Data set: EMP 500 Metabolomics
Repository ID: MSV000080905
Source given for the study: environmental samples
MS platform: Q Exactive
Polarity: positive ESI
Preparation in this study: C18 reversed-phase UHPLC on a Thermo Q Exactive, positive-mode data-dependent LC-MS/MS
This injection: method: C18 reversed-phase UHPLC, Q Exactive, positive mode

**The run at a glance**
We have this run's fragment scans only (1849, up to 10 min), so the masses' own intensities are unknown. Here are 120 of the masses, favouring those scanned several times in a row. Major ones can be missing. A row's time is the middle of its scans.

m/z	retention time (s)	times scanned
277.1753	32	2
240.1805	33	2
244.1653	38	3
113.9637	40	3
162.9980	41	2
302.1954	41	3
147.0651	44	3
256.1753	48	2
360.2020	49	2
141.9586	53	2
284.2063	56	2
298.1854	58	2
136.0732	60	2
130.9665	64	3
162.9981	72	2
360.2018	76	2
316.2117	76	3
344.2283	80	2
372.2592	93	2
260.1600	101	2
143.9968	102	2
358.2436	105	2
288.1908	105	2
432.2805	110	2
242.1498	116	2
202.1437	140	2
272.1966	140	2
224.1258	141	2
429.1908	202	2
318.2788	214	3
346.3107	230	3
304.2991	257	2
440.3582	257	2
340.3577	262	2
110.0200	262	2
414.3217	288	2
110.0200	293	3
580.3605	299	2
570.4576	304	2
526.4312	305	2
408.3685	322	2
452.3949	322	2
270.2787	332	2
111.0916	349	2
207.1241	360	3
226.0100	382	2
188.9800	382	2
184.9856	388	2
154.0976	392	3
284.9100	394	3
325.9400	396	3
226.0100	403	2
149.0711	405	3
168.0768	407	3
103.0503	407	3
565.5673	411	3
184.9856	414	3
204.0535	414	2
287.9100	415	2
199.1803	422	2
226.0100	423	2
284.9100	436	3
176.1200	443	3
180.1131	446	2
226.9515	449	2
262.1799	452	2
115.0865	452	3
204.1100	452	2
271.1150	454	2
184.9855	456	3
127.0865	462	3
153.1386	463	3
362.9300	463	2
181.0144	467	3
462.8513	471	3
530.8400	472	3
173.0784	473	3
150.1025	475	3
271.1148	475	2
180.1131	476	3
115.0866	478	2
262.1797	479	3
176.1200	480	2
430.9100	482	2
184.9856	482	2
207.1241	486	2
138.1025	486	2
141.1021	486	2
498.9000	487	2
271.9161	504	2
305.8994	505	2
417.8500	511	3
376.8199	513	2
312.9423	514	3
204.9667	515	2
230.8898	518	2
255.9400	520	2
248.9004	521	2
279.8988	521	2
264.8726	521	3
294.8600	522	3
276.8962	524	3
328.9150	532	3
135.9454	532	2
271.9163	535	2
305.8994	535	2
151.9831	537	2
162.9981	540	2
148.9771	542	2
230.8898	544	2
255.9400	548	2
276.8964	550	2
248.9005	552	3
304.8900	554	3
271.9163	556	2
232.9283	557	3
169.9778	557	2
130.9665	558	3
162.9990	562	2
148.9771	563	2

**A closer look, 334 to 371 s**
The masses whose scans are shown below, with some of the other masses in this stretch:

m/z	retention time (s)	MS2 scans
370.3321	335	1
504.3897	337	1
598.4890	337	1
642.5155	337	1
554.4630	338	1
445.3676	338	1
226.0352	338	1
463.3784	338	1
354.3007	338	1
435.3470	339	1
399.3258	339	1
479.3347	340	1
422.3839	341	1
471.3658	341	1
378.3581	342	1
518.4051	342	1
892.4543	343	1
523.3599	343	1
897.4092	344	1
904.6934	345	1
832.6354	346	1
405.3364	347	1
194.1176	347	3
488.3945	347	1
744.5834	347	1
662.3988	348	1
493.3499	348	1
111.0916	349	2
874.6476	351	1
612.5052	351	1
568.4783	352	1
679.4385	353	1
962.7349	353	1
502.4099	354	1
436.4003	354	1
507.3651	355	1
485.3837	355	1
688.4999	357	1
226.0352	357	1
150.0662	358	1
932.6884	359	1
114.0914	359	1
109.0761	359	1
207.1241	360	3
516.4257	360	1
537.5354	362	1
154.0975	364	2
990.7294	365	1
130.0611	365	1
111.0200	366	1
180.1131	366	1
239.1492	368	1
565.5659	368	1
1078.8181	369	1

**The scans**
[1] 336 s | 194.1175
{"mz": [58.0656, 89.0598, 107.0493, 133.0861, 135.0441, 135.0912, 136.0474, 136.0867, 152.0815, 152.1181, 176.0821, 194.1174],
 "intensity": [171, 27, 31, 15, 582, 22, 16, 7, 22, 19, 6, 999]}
C11H16NO2+; most likely C11H16NO2 as [M]+. No structure assigned. Confidence 0.87.
Possible structures for C11H16NO2 [M]+ (probability):
  0.57 (4-carboxyphenyl)methyl-trimethylazanium, C[N+](C)(C)Cc1ccc(C(=O)O)cc1
  0.06 (3-carboxyphenyl)methyl-trimethylazanium, C[N+](C)(C)Cc1cccc(C(=O)O)c1
  0.37 none of these
Peaks:
  58.0656 = C3H8N+
  107.0493 = C7H7O+ (C4H9NO lost)
  135.0441 = C8H7O2+ (C3H9N lost)
  194.1174 = precursor

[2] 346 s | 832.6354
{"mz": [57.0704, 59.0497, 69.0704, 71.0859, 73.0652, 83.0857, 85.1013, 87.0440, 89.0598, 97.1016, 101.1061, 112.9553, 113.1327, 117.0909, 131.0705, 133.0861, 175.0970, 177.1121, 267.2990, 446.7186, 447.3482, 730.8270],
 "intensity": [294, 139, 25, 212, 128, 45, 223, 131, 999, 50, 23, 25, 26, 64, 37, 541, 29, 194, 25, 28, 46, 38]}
[M+NH4]+ of C42H86O14; a weak lead is CCCCCCCCCCCCCCCCOCCOCCOCCOCCOCCOCCOCCOCCOCCOCCOCCOCCOCCO or something close to it. Confidence 0.55.
Peaks:
  57.0704 = C4H9+
  59.0497 = C3H7O+
  71.0859 = C5H11+
  73.0652 = C4H9O+
  83.0857 = C6H11+
  85.1013 = C6H13+
  87.0440 = C4H7O2+
  89.0598 = C4H9O2+
  97.1016 = C7H13+
  117.0909 = C6H13O2+
  133.0861 = C6H13O3+
  177.1121 = C8H17O4+
  447.3482 = C28H47O4+

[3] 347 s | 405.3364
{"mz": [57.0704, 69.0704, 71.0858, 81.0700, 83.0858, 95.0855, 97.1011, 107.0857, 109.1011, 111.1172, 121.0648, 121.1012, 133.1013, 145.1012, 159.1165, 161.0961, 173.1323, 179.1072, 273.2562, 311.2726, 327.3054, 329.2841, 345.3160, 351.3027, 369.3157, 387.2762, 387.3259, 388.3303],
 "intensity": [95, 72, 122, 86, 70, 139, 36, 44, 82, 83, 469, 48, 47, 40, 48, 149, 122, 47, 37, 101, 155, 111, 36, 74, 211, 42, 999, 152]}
Ion formula C26H45O3+; adduct and structure open. Confidence 0.94.
Peaks:
  57.0704 = C4H9+
  69.0704 = C5H9+
  71.0858 = C5H11+
  81.0700 = C6H9+
  83.0858 = C6H11+
  95.0855 = C7H11+
  107.0857 = C8H11+
  109.1011 = C8H13+
  111.1172 = C8H15+
  121.0648 = C8H9O+
  121.1012 = C9H13+
  133.1013 = C10H13+
  145.1012 = C11H13+
  159.1165 = C12H15+
  161.0961 = C11H13O+
  173.1323 = C13H17+
  179.1072 = C11H15O2+
  311.2726 = C23H35+
  327.3054 = C24H39+ (C2H6O3 lost)
  329.2841 = C23H37O+ (C3H8O2 lost)
  369.3157 = C26H41O+ (2 H2O lost)
  387.3259 = C26H43O2+ (H2O lost)

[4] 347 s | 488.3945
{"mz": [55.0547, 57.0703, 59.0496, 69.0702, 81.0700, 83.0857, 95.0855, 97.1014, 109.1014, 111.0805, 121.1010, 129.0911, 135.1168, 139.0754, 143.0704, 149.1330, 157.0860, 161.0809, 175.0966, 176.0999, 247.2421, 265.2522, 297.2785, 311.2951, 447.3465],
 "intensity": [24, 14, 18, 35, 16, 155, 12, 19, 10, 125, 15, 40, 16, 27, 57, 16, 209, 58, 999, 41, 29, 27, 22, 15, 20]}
C27H54NO6+; most likely C27H50O6 as [M+NH4]+. No structure assigned. Confidence 0.98.
Peaks:
  83.0857 = C6H11+
  111.0805 = C7H11O+
  143.0704 = C7H11O3+
  157.0860 = C8H13O3+
  161.0809 = C7H13O4+
  175.0966 = C8H15O4+

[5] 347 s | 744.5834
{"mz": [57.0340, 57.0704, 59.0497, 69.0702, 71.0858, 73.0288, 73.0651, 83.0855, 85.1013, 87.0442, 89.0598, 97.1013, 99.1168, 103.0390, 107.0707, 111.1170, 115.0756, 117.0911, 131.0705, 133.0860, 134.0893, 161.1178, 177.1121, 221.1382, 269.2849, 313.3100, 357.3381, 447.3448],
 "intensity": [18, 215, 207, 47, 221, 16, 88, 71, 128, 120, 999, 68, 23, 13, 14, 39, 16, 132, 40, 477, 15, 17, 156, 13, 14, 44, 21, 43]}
C38H82NO12+; most likely C38H78O12 as [M+NH4]+. No structure assigned. Confidence 0.98.
Possible structures for C38H78O12 [M+NH4]+ (probability):
  0.44 CCCCCCCCCCCCCCCCOCCOCCOCCOCCOCCOCCOCCOCCOCCOCCOCCO
  0.56 none of these
Peaks:
  57.0704 = C4H9+
  59.0497 = C3H7O+
  69.0702 = C5H9+
  71.0858 = C5H11+
  73.0651 = C4H9O+
  83.0855 = C6H11+
  85.1013 = C6H13+
  87.0442 = C4H7O2+
  89.0598 = C4H9O2+
  97.1013 = C7H13+
  117.0911 = C6H13O2+
  131.0705 = C6H11O3+
  133.0860 = C6H13O3+
  177.1121 = C8H17O4+
  313.3100 = C20H41O2+

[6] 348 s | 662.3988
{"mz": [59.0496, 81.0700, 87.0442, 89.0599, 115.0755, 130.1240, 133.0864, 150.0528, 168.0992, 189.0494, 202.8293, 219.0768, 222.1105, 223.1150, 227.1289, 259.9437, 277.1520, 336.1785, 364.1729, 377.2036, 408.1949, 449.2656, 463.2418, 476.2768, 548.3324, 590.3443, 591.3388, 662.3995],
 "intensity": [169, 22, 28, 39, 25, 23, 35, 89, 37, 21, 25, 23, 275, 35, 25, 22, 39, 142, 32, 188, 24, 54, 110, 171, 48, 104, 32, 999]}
[M+Na]+ of C33H57N3O9; a weak lead is Enniatin B, CC(C)C1OC(=O)C(C(C)C)N(C)C(=O)C(C(C)C)OC(=O)C(C(C)C)N(C)C(=O)C(C(C)C)OC(=O)C(C(C)C)N(C)C1=O or something close to it. Confidence 0.58. Likely class: Peptidomimetics.
Possible structures for C33H57N3O9 [M+Na]+ (probability):
  0.17 Enniatin B, CC(C)C1OC(=O)C(C(C)C)N(C)C(=O)C(C(C)C)OC(=O)C(C(C)C)N(C)C(=O)C(C(C)C)OC(=O)C(C(C)C)N(C)C1=O
  0.05 Cordycecin A, CC(C)CC1NC(=O)C(C(C)C)OC(=O)C(CC(C)C)NC(=O)C(C(C)C)OC(=O)C(CC(C)C)NC(=O)C(C(C)C)OC1=O
  0.04 CCC(C)C1C(=O)OC(C(C)C)C(=O)N(C)C(CC)C(=O)OC(C(C)C)C(=O)N(C)C(C(C)C)C(=O)OC(C(C)C)C(=O)N1C (in silico)
  0.04 CCC(C)C1OC(=O)C(C(C)C)NC(=O)C(C(C)C)OC(=O)C(C(C)C)N(C)C(=O)C(C(C)C)OC(=O)C(C(C)C)N(C)C1=O
  0.03 CCC1C(=O)OC(C(C)C)C(=O)N(C)C(C(C)C)C(=O)OC(C(C)C)C(=O)N(C)C(CC(C)C)C(=O)OC(C(C)C)C(=O)N1C (in silico)
  0.67 none of these
Peaks:
  59.0496 = C3H7O+
  81.0700 = C6H9+
  87.0442 = C4H7O2+
  115.0755 = C6H11O2+
  150.0528 = C6H9NNaO2+
  168.0992 = C7H15NNaO2+
  219.0768 = C11H11N2O3+
  222.1105 = C10H17NNaO3+
  227.1289 = C12H19O4+
  277.1520 = C13H22N2NaO3+
  336.1785 = C16H27NNaO5+
  377.2036 = C18H30N2NaO5+
  408.1949 = C14H31N3NaO9+
  449.2656 = C24H37N2O6+
  476.2768 = C25H38N3O6+
  662.3995 = precursor

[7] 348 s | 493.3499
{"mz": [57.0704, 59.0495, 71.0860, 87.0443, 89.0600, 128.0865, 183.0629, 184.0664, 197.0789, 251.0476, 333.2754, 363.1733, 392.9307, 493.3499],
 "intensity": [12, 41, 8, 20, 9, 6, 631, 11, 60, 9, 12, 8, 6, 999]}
Elutes with scan 4, and together they fit one molecule, C27H50O6, as [M+NH4]+ there and [M+Na]+ here. So this ion is probably C27H50NaO6+.
Peaks:
  59.0495 = C3H7O+
  183.0629 = C7H12NaO4+
  197.0789 = C8H14NaO4+
  493.3499 = precursor

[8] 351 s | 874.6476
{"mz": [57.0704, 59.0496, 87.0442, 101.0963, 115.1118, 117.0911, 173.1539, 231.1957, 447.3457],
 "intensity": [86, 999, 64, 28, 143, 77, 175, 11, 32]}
By mass alone: 173.1539 C10H21O2+, 117.0911 C6H13O2+, 115.1118 C7H15O+, 87.0442 C4H7O2+, 59.0496 C3H7O+, 57.0704 C4H9+. No confident formula. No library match.

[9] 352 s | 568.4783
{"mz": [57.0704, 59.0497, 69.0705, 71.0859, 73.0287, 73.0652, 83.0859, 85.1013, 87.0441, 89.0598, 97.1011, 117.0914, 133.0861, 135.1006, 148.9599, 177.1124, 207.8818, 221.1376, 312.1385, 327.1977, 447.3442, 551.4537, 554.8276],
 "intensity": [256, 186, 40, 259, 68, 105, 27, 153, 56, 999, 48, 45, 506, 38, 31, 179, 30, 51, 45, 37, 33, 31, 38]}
[M+NH4]+ of C30H62O8; a weak lead is CCCCCCCCCCCCCCCCOCCOCCOCCOCCOCCOCCOCCO or something close to it. Confidence 0.65.
Peaks:
  57.0704 = C4H9+
  59.0497 = C3H7O+
  69.0705 = C5H9+
  71.0859 = C5H11+
  73.0287 = C3H5O2+
  73.0652 = C4H9O+
  85.1013 = C6H13+
  87.0441 = C4H7O2+
  97.1011 = C7H13+
  117.0914 = C6H13O2+

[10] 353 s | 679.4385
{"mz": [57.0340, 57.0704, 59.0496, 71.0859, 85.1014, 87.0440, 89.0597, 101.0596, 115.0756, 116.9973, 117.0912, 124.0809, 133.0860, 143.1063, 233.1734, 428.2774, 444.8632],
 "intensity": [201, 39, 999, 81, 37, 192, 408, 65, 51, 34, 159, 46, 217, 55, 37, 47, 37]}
By mass alone: 133.0860 C6H13O3+, 117.0912 C6H13O2+, 115.0756 C6H11O2+, 89.0597 C4H9O2+, 87.0440 C4H7O2+, 71.0859 C5H11+, 59.0496 C3H7O+, 57.0340 C3H5O+. Possible markers: 133.0860 (polyethylene glycol unit), 89.0597 (polyethylene glycol unit). Formula candidates: C38H63O10+, score 0.11. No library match.

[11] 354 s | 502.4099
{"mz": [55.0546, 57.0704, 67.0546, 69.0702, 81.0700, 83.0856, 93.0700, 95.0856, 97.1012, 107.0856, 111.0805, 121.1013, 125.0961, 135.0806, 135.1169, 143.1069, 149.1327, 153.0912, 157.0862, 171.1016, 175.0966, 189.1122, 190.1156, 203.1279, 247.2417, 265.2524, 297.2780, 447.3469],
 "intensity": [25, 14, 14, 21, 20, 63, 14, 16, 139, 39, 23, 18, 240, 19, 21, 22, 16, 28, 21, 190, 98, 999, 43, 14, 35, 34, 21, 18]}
C28H56NO6+; most likely C28H52O6 as [M+NH4]+. No structure assigned. Confidence 0.97.
Peaks:
  83.0856 = C6H11+
  97.1012 = C7H13+
  125.0961 = C8H13O+
  171.1016 = C9H15O3+
  175.0966 = C8H15O4+
  189.1122 = C9H17O4+

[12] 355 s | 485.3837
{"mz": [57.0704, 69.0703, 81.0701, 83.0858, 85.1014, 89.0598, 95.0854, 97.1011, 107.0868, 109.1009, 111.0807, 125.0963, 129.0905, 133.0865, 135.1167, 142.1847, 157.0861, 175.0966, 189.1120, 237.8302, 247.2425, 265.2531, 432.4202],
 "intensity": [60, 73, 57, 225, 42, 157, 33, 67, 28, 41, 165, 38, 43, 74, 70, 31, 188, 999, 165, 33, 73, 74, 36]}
Appears at about the same time as scan 11, and the two masses fit one molecule, C28H52O6, as [M+NH4]+ there and [M+H]+ here. From this scan alone: Formula candidates: C28H53O6+, score 0.84. Top candidate: [M+H]+ of C28H52O6. Assuming C28H53O6+: assigned product ions: 265.2531 C18H33O+, 247.2425 C18H31+, 189.1120 C9H17O4+, 175.0966 C8H15O4+, 157.0861 C8H13O3+, 135.1167 C10H15+, 129.0905 C7H13O2+, 111.0807 C7H11O+, 109.1009 C8H13+, 97.1011 C7H13+, 85.1014 C6H13+, 83.0858 C6H11+, 81.0701 C6H9+, 69.0703 C5H9+, 57.0704 C4H9+. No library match.

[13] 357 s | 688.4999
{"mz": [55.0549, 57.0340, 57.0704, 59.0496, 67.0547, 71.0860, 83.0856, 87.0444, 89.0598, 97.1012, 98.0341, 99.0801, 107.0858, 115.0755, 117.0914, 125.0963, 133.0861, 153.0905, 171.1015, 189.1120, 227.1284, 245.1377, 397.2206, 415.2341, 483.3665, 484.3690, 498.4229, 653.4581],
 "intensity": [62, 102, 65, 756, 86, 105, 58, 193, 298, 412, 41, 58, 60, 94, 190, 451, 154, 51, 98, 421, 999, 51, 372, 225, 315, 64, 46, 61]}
Tentative composition C37H70NO10+.
Peaks:
  55.0549 = C4H7+
  57.0340 = C3H5O+
  57.0704 = C4H9+
  59.0496 = C3H7O+
  67.0547 = C5H7+
  71.0860 = C5H11+
  83.0856 = C6H11+
  87.0444 = C4H7O2+
  97.1012 = C7H13+
  99.0801 = C6H11O+
  107.0858 = C8H11+
  115.0755 = C6H11O2+
  117.0914 = C6H13O2+
  125.0963 = C8H13O+
  153.0905 = C9H13O2+
  171.1015 = C9H15O3+
  189.1120 = C9H17O4+
  227.1284 = C12H19O4+
  245.1377 = C12H21O5+
  415.2341 = C21H35O8+
  483.3665 = C28H51O6+

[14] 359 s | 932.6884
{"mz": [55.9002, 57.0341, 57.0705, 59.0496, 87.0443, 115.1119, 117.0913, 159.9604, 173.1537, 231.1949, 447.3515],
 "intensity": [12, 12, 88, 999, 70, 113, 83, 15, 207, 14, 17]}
By mass alone: 173.1537 C10H21O2+, 117.0913 C6H13O2+, 115.1119 C7H15O+, 87.0443 C4H7O2+, 59.0496 C3H7O+, 57.0705 C4H9+. No confident formula. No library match.

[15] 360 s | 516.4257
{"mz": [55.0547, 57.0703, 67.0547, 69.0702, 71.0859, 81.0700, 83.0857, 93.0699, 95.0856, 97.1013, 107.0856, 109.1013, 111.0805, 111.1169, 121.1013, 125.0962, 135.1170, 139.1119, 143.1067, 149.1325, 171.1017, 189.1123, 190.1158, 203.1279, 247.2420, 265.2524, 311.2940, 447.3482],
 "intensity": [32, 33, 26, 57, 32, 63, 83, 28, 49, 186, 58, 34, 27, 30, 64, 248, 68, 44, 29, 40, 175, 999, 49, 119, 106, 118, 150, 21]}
C29H58NO6+; most likely C29H54O6 as [M+NH4]+. No structure assigned. Confidence 0.98.
Peaks:
  69.0702 = C5H9+
  81.0700 = C6H9+
  83.0857 = C6H11+
  95.0856 = C7H11+
  97.1013 = C7H13+
  107.0856 = C8H11+
  121.1013 = C9H13+
  125.0962 = C8H13O+
  135.1170 = C10H15+
  139.1119 = C9H15O+
  149.1325 = C11H17+
  171.1017 = C9H15O3+
  189.1123 = C9H17O4+
  203.1279 = C10H19O4+
  247.2420 = C18H31+
  265.2524 = C18H33O+
  311.2940 = C20H39O2+

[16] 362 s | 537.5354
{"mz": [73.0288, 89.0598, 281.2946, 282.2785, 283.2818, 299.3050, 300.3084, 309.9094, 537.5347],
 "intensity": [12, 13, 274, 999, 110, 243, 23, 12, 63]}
[M+H]+ of C34H68N2O2; a weak lead is N-[2-(hexadecanoylamino)ethyl]hexadecanamide, CCCCCCCCCCCCCCCC(=O)NCCNC(=O)CCCCCCCCCCCCCCC or something close to it. Confidence 0.68.
Peaks:
  281.2946 = C18H37N2+
  282.2785 = C18H36NO+
  299.3050 = C18H39N2O+
  537.5347 = precursor

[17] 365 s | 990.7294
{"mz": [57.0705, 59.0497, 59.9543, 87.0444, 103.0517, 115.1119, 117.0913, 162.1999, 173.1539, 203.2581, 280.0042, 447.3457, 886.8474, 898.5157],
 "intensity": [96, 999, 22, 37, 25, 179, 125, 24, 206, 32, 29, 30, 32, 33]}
By mass alone: 173.1539 C10H21O2+, 117.0913 C6H13O2+, 115.1119 C7H15O+, 59.0497 C3H7O+, 57.0705 C4H9+. No confident formula. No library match.

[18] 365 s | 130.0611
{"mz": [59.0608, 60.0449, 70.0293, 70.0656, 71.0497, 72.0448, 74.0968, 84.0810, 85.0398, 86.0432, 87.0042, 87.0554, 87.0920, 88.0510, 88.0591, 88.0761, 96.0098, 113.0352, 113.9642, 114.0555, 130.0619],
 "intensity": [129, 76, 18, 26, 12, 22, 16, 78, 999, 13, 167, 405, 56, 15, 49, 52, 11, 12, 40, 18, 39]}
C4H8N3O2+; most likely C4H7N3O2 as [M+H]+. No structure assigned. Confidence 0.85.
Peaks:
  59.0608 = C2H7N2+ (C2HNO2 lost)
  60.0449 = C2H6NO+ (C2H2N2O lost)
  85.0398 = C3H5N2O+ (CH3NO lost)
  87.0554 = C3H7N2O+ (HNCO lost)
  130.0619 = precursor

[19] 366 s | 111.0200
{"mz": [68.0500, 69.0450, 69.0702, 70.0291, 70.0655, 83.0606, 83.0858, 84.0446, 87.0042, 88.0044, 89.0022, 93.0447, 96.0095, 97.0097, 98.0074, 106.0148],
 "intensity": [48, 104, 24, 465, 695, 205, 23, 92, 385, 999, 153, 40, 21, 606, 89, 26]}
No confident formula. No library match.

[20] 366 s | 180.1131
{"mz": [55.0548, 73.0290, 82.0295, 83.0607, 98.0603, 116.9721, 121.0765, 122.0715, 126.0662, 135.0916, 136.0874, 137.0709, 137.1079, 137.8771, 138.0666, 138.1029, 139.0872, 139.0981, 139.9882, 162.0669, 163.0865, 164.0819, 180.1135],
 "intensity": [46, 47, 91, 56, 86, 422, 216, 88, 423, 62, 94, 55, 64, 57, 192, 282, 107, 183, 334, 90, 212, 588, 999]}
Tentative composition C9H14N3O+. Confidence 0.81.
Peaks:
  55.0548 = C4H7+
  82.0295 = C4H4NO+ (C5H10N2 lost)
  83.0607 = C4H7N2+ (C5H7NO lost)
  98.0603 = C5H8NO+ (C4H6N2 lost)
  121.0765 = C7H9N2+ (C2H5NO lost)
  122.0715 = C6H8N3+ (C3H6O lost)
  126.0662 = C5H8N3O+ (C4H6 lost)
  135.0916 = C8H11N2+ (CH3NO lost)
  136.0874 = C7H10N3+ (C2H4O lost)
  137.0709 = C7H9N2O+ (C2H5N lost)
  137.1079 = C8H13N2+ (HNCO lost)
  138.0666 = C6H8N3O+ (C3H6 lost)
  138.1029 = C7H12N3+ (C2H2O lost)
  139.0872 = C7H11N2O+ (C2H3N lost)
  163.0865 = C9H11N2O+ (NH3 lost)
  164.0819 = C8H10N3O+ (CH4 lost)
  180.1135 = precursor

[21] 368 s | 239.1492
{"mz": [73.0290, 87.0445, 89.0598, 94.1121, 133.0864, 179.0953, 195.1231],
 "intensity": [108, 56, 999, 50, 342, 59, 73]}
[M+H]+ of C10H22O6, probably pentaethylene glycol, OCCOCCOCCOCCOCCO. Confidence 0.87.
Possible structures for C10H22O6 [M+H]+ (probability):
  0.87 pentaethylene glycol, OCCOCCOCCOCCOCCO
  0.13 none of these
Peaks:
  73.0290 = C3H5O2+
  87.0445 = C4H7O2+
  89.0598 = C4H9O2+ (piece *CCOCCO)
  133.0864 = C6H13O3+ (piece *CCOCCOCCO)
  195.1231 = C8H19O5+ (C2H4O lost)

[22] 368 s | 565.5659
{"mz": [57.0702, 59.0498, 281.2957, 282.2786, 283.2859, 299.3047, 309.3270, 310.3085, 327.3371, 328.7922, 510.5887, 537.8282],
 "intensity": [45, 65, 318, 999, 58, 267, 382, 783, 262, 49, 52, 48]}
Likely N-[2-(hexadecanoylamino)ethyl]octadecanamide, CCCCCCCCCCCCCCCCCC(=O)NCCNC(=O)CCCCCCCCCCCCCCC or a close isomer (C36H72N2O2, [M+H]+). Confidence 0.73. Likely class: Fatty Acyls.
Peaks:
  57.0702 = C4H9+
  59.0498 = C3H7O+
  281.2957 = C18H37N2+
  282.2786 = C18H36NO+
  299.3047 = C18H39N2O+
  309.3270 = C20H41N2+
  327.3371 = C20H43N2O+

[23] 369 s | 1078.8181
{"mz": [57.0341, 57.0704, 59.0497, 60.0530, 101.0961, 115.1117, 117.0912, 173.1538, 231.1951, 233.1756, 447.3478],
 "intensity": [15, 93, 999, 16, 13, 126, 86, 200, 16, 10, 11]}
By mass alone: 173.1538 C10H21O2+, 117.0912 C6H13O2+, 59.0497 C3H7O+, 57.0704 C4H9+. No confident formula. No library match.

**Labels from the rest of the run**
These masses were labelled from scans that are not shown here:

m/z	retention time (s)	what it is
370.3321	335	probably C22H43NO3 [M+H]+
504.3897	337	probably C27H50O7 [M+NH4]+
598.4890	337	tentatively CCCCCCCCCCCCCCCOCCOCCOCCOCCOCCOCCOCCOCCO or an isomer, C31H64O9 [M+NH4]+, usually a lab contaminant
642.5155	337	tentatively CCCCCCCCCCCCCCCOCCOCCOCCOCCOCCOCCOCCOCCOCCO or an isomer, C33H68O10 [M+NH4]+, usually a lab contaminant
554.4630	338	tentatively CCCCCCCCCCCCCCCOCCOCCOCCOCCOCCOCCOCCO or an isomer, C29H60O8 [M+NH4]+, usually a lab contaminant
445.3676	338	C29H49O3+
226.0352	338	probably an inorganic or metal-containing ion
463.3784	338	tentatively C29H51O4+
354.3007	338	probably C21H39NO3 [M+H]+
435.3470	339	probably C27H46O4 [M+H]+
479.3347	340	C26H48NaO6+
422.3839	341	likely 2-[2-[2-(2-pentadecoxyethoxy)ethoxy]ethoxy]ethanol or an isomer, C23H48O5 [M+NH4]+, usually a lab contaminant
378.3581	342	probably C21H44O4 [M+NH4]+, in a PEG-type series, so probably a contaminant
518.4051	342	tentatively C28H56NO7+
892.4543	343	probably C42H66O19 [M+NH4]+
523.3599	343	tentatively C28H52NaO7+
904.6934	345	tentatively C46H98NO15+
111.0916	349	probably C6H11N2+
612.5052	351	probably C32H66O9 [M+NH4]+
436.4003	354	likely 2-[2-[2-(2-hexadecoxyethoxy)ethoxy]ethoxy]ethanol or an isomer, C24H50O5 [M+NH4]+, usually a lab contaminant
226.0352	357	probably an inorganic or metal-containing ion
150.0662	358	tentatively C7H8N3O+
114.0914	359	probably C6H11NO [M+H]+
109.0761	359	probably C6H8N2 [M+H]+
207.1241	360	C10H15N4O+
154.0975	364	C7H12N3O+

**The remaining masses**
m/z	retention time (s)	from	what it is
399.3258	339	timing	probably [M+H-2H2O]+ of the molecule that gives 435.3470 (C27H46O4)
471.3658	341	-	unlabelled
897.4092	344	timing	probably [M+Na]+ of the molecule that gives 892.4543 (C42H66O19)
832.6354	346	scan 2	tentatively CCCCCCCCCCCCCCCCOCCOCCOCCOCCOCCOCCOCCOCCOCCOCCOCCOCCOCCO or an isomer, C42H86O14 [M+NH4]+, usually a lab contaminant
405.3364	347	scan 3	C26H45O3+
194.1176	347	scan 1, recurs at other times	probably C11H16NO2 [M]+ (perhaps background, or a peak's tail)
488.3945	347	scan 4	probably C27H50O6 [M+NH4]+
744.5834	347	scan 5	probably C38H78O12 [M+NH4]+
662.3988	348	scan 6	tentatively Enniatin B or an isomer, C33H57N3O9 [M+Na]+
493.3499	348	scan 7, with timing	probably [M+Na]+ of the molecule that gives 488.3945 (C27H50O6)
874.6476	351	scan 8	unlabelled
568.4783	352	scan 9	tentatively CCCCCCCCCCCCCCCCOCCOCCOCCOCCOCCOCCOCCO or an isomer, C30H62O8 [M+NH4]+, usually a lab contaminant
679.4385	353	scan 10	unlabelled
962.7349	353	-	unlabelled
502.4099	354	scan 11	probably C28H52O6 [M+NH4]+
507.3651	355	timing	probably [M+Na]+ of the molecule that gives 502.4099 (C28H52O6)
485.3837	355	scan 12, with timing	probably [M+H]+ of the molecule that gives 502.4099 (C28H52O6)
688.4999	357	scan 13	tentatively C37H70NO10+
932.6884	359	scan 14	unlabelled
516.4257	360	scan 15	probably C29H54O6 [M+NH4]+
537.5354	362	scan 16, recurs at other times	tentatively N-[2-(hexadecanoylamino)ethyl]hexadecanamide or an isomer, C34H68N2O2 [M+H]+, usually a lab contaminant (perhaps background, or a peak's tail)
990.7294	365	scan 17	unlabelled
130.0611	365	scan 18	probably C4H7N3O2 [M+H]+
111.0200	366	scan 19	unlabelled
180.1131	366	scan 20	tentatively C9H14N3O+
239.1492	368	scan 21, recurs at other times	likely pentaethylene glycol, C10H22O6 [M+H]+, usually a lab contaminant (perhaps background, or a peak's tail)
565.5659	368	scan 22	likely N-[2-(hexadecanoylamino)ethyl]octadecanamide or an isomer, C36H72N2O2 [M+H]+, usually a lab contaminant
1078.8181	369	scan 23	unlabelled

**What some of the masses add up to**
- At 339 s, 2 masses probably come from one molecule, C27H46O4: 435.3470 [M+H]+ and 399.3258 [M+H-2H2O]+.
- At 343 s, 2 masses probably come from one molecule, C42H66O19: 892.4543 [M+NH4]+ and 897.4092 [M+Na]+.
- At 347 s, 2 masses probably come from one molecule, C27H50O6: 488.3945 [M+NH4]+ and 493.3499 [M+Na]+.
- At 354 s, 3 masses probably come from one molecule, C28H52O6: 502.4099 [M+NH4]+, 485.3837 [M+H]+ and 507.3651 [M+Na]+.